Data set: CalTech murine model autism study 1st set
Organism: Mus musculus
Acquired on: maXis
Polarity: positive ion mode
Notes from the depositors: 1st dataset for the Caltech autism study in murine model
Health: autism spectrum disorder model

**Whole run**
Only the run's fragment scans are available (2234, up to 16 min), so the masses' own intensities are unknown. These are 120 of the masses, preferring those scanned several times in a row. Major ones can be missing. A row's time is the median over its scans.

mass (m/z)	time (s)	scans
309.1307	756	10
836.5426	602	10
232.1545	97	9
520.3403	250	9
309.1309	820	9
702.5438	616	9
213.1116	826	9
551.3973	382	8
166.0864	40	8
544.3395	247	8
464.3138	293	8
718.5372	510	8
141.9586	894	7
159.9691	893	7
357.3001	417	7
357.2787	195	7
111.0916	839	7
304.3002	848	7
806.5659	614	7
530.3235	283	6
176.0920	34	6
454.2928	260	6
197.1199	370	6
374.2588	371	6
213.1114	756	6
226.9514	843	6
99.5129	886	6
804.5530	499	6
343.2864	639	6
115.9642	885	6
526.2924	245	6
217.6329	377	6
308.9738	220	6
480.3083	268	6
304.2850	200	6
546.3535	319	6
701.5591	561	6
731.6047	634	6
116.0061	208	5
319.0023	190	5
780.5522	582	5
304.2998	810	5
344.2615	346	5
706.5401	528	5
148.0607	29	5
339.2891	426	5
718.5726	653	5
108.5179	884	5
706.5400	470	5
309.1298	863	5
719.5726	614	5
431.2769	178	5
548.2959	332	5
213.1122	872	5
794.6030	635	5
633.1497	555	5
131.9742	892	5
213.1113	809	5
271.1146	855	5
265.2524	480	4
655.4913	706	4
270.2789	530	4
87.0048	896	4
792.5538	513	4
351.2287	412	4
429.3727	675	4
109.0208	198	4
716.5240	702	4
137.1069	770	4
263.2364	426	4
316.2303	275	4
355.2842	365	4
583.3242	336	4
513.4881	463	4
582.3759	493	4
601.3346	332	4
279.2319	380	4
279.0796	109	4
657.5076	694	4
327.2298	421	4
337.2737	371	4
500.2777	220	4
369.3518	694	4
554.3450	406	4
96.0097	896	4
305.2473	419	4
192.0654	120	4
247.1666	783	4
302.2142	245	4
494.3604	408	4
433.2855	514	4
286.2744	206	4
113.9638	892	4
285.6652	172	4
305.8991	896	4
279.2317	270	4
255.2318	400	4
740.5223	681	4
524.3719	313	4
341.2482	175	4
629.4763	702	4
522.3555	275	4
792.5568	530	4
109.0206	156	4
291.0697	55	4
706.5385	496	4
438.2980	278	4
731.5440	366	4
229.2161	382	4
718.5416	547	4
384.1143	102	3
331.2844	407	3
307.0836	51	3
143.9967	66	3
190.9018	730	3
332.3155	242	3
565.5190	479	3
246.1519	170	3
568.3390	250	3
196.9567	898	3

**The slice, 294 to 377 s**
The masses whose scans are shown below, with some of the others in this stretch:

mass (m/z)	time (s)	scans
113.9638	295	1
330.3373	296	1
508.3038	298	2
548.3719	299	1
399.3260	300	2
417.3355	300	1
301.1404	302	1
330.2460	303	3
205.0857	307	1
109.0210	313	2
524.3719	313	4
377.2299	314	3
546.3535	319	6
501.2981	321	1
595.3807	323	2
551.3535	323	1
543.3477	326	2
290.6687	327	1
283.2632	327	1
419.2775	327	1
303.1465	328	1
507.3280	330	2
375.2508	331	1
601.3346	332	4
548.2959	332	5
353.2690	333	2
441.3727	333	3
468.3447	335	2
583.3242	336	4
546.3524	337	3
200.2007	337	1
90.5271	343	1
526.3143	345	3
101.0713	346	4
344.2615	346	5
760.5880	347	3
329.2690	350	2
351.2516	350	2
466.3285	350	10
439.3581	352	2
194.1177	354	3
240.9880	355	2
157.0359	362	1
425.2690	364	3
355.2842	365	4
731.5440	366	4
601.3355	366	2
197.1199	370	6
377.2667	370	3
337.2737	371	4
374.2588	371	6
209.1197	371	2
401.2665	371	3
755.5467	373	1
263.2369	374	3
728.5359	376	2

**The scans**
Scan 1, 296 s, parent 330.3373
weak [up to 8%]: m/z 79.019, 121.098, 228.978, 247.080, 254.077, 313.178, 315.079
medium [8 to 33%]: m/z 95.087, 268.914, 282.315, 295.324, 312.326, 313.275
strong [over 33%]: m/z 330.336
Best ion formula, uncertain: C20H44NO2+.

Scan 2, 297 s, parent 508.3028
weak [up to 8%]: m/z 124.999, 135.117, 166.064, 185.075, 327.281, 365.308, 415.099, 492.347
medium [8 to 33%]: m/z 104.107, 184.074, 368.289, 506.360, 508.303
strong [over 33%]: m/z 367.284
Ion formula C24H47NO8P+; adduct and structure open.
Assigned peaks:
m/z 104.107 C5H14NO+
m/z 184.074 C5H15NO4P+
m/z 367.284 C22H39O4+ (loss of C2H8NO4P)
m/z 508.303 precursor

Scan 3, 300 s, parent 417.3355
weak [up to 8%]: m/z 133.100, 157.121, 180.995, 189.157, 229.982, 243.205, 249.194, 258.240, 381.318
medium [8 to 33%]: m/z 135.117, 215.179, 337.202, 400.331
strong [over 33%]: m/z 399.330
Ion formula C27H45O3+; adduct and structure open.

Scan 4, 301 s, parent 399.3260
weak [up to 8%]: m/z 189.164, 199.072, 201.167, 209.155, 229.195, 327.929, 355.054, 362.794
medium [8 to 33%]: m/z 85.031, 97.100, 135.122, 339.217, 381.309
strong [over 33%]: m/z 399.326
Best ion formula, uncertain: C27H43O2+.

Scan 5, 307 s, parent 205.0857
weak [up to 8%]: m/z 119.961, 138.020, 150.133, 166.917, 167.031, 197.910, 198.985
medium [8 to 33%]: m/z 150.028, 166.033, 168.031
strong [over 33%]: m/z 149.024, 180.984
Ion formula C12H13O3+; adduct and structure open.
Assigned peaks:
m/z 149.024 C8H5O3+ (loss of C4H8)

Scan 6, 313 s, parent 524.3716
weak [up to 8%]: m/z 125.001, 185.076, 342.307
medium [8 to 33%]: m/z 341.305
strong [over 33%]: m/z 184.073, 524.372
Ion formula C26H55NO7P+; adduct and structure open.
Assigned peaks:
m/z 184.073 C5H15NO4P+
m/z 341.305 C21H41O3+ (loss of C5H14NO4P)
m/z 524.372 precursor

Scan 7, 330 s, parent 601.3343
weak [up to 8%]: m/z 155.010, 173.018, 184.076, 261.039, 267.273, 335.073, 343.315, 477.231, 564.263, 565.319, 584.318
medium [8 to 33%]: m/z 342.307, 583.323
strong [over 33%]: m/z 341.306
[M+H]+ of LPI 18:0, C27H53O12P.
Assigned peaks:
m/z 155.010 C3H8O5P+
m/z 261.039 C13H9O6+
m/z 341.306 C21H41O3+
m/z 583.323 C27H52O11P+ (loss of H2O)

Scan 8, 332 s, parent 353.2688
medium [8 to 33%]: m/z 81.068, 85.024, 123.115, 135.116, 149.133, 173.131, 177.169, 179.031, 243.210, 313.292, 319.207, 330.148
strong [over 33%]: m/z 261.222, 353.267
Ion formula C21H37O4+; adduct and structure open.

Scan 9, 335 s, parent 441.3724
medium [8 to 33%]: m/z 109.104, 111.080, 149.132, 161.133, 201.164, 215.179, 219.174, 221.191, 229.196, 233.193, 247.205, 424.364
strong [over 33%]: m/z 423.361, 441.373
Ion formula C30H49O2+; adduct and structure open.
Assigned peaks:
m/z 161.133 C12H17+
m/z 201.164 C15H21+
m/z 215.179 C16H23+
m/z 219.174 C15H23O+
m/z 221.191 C15H25O+
m/z 229.196 C17H25+
m/z 247.205 C17H27O+ (loss of C13H22O)
m/z 423.361 C30H47O+ (loss of H2O)
m/z 441.373 precursor

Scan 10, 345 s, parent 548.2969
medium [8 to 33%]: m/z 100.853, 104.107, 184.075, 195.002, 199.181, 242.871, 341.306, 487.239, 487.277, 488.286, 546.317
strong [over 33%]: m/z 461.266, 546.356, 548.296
Tentatively the lipid LPS 18:0 (C24H48NO9P, [M+Na]+).

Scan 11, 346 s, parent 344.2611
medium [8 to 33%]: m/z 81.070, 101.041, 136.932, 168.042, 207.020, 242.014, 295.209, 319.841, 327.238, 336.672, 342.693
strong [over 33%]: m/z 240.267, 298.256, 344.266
Neutral losses: CH2O2 to 298.256. Fragments with one fitting formula: 81.070 C6H9+.

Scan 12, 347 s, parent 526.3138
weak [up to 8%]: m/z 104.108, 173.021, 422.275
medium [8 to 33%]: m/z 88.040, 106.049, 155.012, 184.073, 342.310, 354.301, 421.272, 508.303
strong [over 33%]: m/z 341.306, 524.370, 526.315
[M+H]+ of LPS 18:0, C24H48NO9P.
Assigned peaks:
m/z 88.040 C3H6NO2+
m/z 104.108 C5H14NO+
m/z 106.049 C3H8NO3+
m/z 173.021 C3H10O6P+
m/z 184.073 C5H15NO4P+
m/z 341.306 C21H41O3+ (loss of C3H8NO6P)
m/z 354.301 C21H40NO3+ (loss of C3H9O6P)
m/z 421.272 C21H42O6P+ (loss of C3H7NO3)
m/z 508.303 C24H47NO8P+ (loss of H2O)
m/z 526.315 precursor

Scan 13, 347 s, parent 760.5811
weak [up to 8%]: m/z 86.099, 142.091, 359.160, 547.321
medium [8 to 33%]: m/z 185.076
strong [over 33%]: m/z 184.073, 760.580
PC 34:1, C42H82NO8P, [M+H]+; phosphatidylcholine by its class-specific fragments.
Assigned peaks:
m/z 184.073 C5H15NO4P+
m/z 760.580 precursor

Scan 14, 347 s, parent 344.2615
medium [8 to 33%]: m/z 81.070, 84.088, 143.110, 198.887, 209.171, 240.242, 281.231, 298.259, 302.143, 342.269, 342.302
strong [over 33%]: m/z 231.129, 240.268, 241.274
Fragments with one fitting formula: 81.070 C6H9+.

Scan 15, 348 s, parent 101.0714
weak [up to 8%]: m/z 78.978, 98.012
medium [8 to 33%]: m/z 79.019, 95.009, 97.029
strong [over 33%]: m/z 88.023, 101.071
Likely formula C4H8N2O ([M+H]+, ion C4H9N2O+).

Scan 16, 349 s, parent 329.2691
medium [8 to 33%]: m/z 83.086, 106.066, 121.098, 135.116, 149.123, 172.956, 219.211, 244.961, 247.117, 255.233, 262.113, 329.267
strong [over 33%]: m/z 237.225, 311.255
Ion formula C19H37O4+; adduct and structure open. Much of the strong signal is not assigned to this ion.

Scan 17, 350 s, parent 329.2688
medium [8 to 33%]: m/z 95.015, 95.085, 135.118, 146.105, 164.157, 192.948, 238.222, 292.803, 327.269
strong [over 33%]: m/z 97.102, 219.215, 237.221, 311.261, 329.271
Ion formula C19H37O4+; adduct and structure open.

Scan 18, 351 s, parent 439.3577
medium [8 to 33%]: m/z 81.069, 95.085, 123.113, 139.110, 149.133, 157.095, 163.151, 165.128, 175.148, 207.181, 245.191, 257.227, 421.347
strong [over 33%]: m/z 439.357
Ion formula C30H47O2+; adduct and structure open.

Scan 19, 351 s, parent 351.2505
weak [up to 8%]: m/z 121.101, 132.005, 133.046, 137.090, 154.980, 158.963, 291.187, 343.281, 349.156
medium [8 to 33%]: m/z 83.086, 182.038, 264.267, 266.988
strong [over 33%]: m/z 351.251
Ion formula C19H36NaO4+; adduct and structure open. This ion alone may not settle the call.

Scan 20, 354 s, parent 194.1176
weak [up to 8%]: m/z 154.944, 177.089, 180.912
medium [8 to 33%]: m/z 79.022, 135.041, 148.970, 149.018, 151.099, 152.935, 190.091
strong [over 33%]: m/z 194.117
Likely formula C11H15NO2 ([M+H]+, ion C11H16NO2+).

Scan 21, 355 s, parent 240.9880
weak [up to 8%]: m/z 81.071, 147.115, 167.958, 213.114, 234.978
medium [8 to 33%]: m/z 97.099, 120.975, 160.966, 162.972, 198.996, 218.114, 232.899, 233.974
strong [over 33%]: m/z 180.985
Likely inorganic or metal-containing ion. This scan alone may not settle the call.

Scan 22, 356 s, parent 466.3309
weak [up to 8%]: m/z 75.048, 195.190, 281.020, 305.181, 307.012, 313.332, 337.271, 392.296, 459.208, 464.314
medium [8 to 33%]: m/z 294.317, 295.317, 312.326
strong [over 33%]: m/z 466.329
Ion formula C23H49NO6P+; adduct and structure open. This scan alone may not settle the call.

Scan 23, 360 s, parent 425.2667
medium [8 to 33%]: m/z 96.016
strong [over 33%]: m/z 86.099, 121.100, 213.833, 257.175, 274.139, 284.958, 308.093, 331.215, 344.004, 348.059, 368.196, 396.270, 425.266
Best ion formula, uncertain: C25H38NaO4+. This ion alone may not settle the call. Much of the strong signal is not assigned to this ion.

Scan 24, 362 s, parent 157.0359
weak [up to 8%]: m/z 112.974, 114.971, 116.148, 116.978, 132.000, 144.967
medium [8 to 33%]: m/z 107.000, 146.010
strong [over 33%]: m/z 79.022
Best ion formula, uncertain: C4H13O2S2+.
Assigned peaks:
m/z 79.022 C2H7OS+ (loss of C2H6OS)

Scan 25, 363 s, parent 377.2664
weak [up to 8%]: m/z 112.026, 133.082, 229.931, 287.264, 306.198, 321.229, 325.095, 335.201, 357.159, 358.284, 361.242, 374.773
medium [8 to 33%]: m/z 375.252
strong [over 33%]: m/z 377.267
Ion formula C21H38NaO4+; adduct and structure open. This ion alone may not settle the call.

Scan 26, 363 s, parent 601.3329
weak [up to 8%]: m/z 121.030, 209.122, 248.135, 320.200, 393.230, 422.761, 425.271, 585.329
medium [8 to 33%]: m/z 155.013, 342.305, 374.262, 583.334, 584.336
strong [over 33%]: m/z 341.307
Likely the lipid LPI 18:0 (C27H53O12P, [M+H]+).
Assigned peaks:
m/z 341.307 C21H41O3+

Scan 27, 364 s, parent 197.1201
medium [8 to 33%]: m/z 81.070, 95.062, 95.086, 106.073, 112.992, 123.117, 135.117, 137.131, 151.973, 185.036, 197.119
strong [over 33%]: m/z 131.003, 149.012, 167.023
Not annotated.

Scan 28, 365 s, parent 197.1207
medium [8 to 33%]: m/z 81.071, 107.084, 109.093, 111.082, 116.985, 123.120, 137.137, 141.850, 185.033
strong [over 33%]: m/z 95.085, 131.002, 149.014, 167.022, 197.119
Neutral losses: C2H2O3 to 123.120.

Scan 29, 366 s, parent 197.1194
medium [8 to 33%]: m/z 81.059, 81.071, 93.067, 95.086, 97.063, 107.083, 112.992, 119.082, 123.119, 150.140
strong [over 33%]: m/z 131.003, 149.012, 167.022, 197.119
Neutral losses: C2H2O3 to 123.119. Fragments with one fitting formula: 95.086 C7H11+.

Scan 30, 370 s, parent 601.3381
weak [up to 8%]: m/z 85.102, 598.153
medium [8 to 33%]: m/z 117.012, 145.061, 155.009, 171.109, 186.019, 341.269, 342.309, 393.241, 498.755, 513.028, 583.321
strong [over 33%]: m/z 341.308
Best ion formula, uncertain: C27H54O12P+. This scan alone may not settle the call.

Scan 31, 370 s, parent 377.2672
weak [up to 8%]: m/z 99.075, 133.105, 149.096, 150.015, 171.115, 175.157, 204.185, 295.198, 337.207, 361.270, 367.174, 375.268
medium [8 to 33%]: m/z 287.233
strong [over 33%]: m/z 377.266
Best ion formula, uncertain: C21H38NaO4+. This ion alone may not settle the call.

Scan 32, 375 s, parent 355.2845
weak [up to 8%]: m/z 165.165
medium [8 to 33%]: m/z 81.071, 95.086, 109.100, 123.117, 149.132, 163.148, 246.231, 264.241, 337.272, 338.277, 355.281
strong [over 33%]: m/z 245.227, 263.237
C21H38O4, seen as [M+H]+: MG 18:2.
Assigned peaks:
m/z 81.071 C6H9+
m/z 95.086 C7H11+
m/z 109.100 C8H13+
m/z 123.117 C9H15+
m/z 149.132 C11H17+
m/z 163.148 C12H19+ (loss of C9H20O4)
m/z 165.165 C12H21+ (loss of C9H18O4)
m/z 245.227 C18H29+
m/z 263.237 C18H31O+ (loss of C3H8O3)
m/z 355.281 precursor

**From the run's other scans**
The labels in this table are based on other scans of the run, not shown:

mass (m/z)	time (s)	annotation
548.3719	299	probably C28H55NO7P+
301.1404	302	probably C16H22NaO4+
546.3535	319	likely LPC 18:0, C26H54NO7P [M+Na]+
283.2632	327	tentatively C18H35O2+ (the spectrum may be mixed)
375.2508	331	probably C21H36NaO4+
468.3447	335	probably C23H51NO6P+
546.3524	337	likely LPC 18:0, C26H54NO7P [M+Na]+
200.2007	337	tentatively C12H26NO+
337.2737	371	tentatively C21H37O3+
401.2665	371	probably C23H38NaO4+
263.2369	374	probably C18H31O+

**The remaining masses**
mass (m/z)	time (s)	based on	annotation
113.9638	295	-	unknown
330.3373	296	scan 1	tentatively C20H44NO2+
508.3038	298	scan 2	C24H47NO8P+
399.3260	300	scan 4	tentatively C27H43O2+
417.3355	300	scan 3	probably C27H45O3+
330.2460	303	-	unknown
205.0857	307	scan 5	C12H13O3+
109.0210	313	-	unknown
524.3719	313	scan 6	C26H55NO7P+
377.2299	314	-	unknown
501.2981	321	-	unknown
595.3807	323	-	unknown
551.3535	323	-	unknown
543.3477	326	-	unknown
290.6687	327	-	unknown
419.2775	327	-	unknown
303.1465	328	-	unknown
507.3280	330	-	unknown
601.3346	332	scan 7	LPI 18:0, C27H53O12P [M+H]+
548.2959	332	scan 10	tentatively LPS 18:0, C24H48NO9P [M+Na]+
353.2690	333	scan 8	probably C21H37O4+
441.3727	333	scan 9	C30H49O2+
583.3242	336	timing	probably [M+H-H2O]+ of the molecule that gives 601.3346 (LPI 18:0)
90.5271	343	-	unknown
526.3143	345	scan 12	LPS 18:0, C24H48NO9P [M+H]+
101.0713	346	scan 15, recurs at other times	probably C4H8N2O [M+H]+ (perhaps background, or a peak's tail)
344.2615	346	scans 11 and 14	unknown
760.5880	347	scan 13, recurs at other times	PC 34:1, C42H82NO8P [M+H]+ (perhaps background, or a peak's tail)
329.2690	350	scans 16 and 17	probably C19H37O4+ (the spectrum may be mixed)
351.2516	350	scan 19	probably C19H36NaO4+
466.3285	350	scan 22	probably C23H49NO6P+
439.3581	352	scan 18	probably C30H47O2+
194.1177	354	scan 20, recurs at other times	probably C11H15NO2 [M+H]+ (perhaps background, or a peak's tail)
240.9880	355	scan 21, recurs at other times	probably an inorganic or metal-containing ion (perhaps background, or a peak's tail)
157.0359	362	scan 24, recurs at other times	tentatively C4H13O2S2+ (perhaps background, or a peak's tail)
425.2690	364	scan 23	tentatively C25H38NaO4+ (the spectrum may be mixed)
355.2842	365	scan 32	putatively MG 18:2, C21H38O4 [M+H]+
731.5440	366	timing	probably [2M+Na]+ of the molecule that gives 355.2842 (putatively MG 18:2)
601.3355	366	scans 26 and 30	likely LPI 18:0, C27H53O12P [M+H]+
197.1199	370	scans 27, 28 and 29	unknown
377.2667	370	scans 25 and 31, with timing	probably [M+Na]+ of the molecule that gives 355.2842 (putatively MG 18:2)
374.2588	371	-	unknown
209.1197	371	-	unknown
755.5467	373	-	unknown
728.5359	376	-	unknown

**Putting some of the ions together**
- At 332 s, 2 masses probably come from one molecule, LPI 18:0 (C27H53O12P): 601.3346 [M+H]+ and 583.3242 [M+H-H2O]+.
- At 365 s, 3 masses probably come from one molecule, putatively MG 18:2 (C21H38O4): 355.2842 [M+H]+, 377.2667 [M+Na]+ and 731.5440 [2M+Na]+.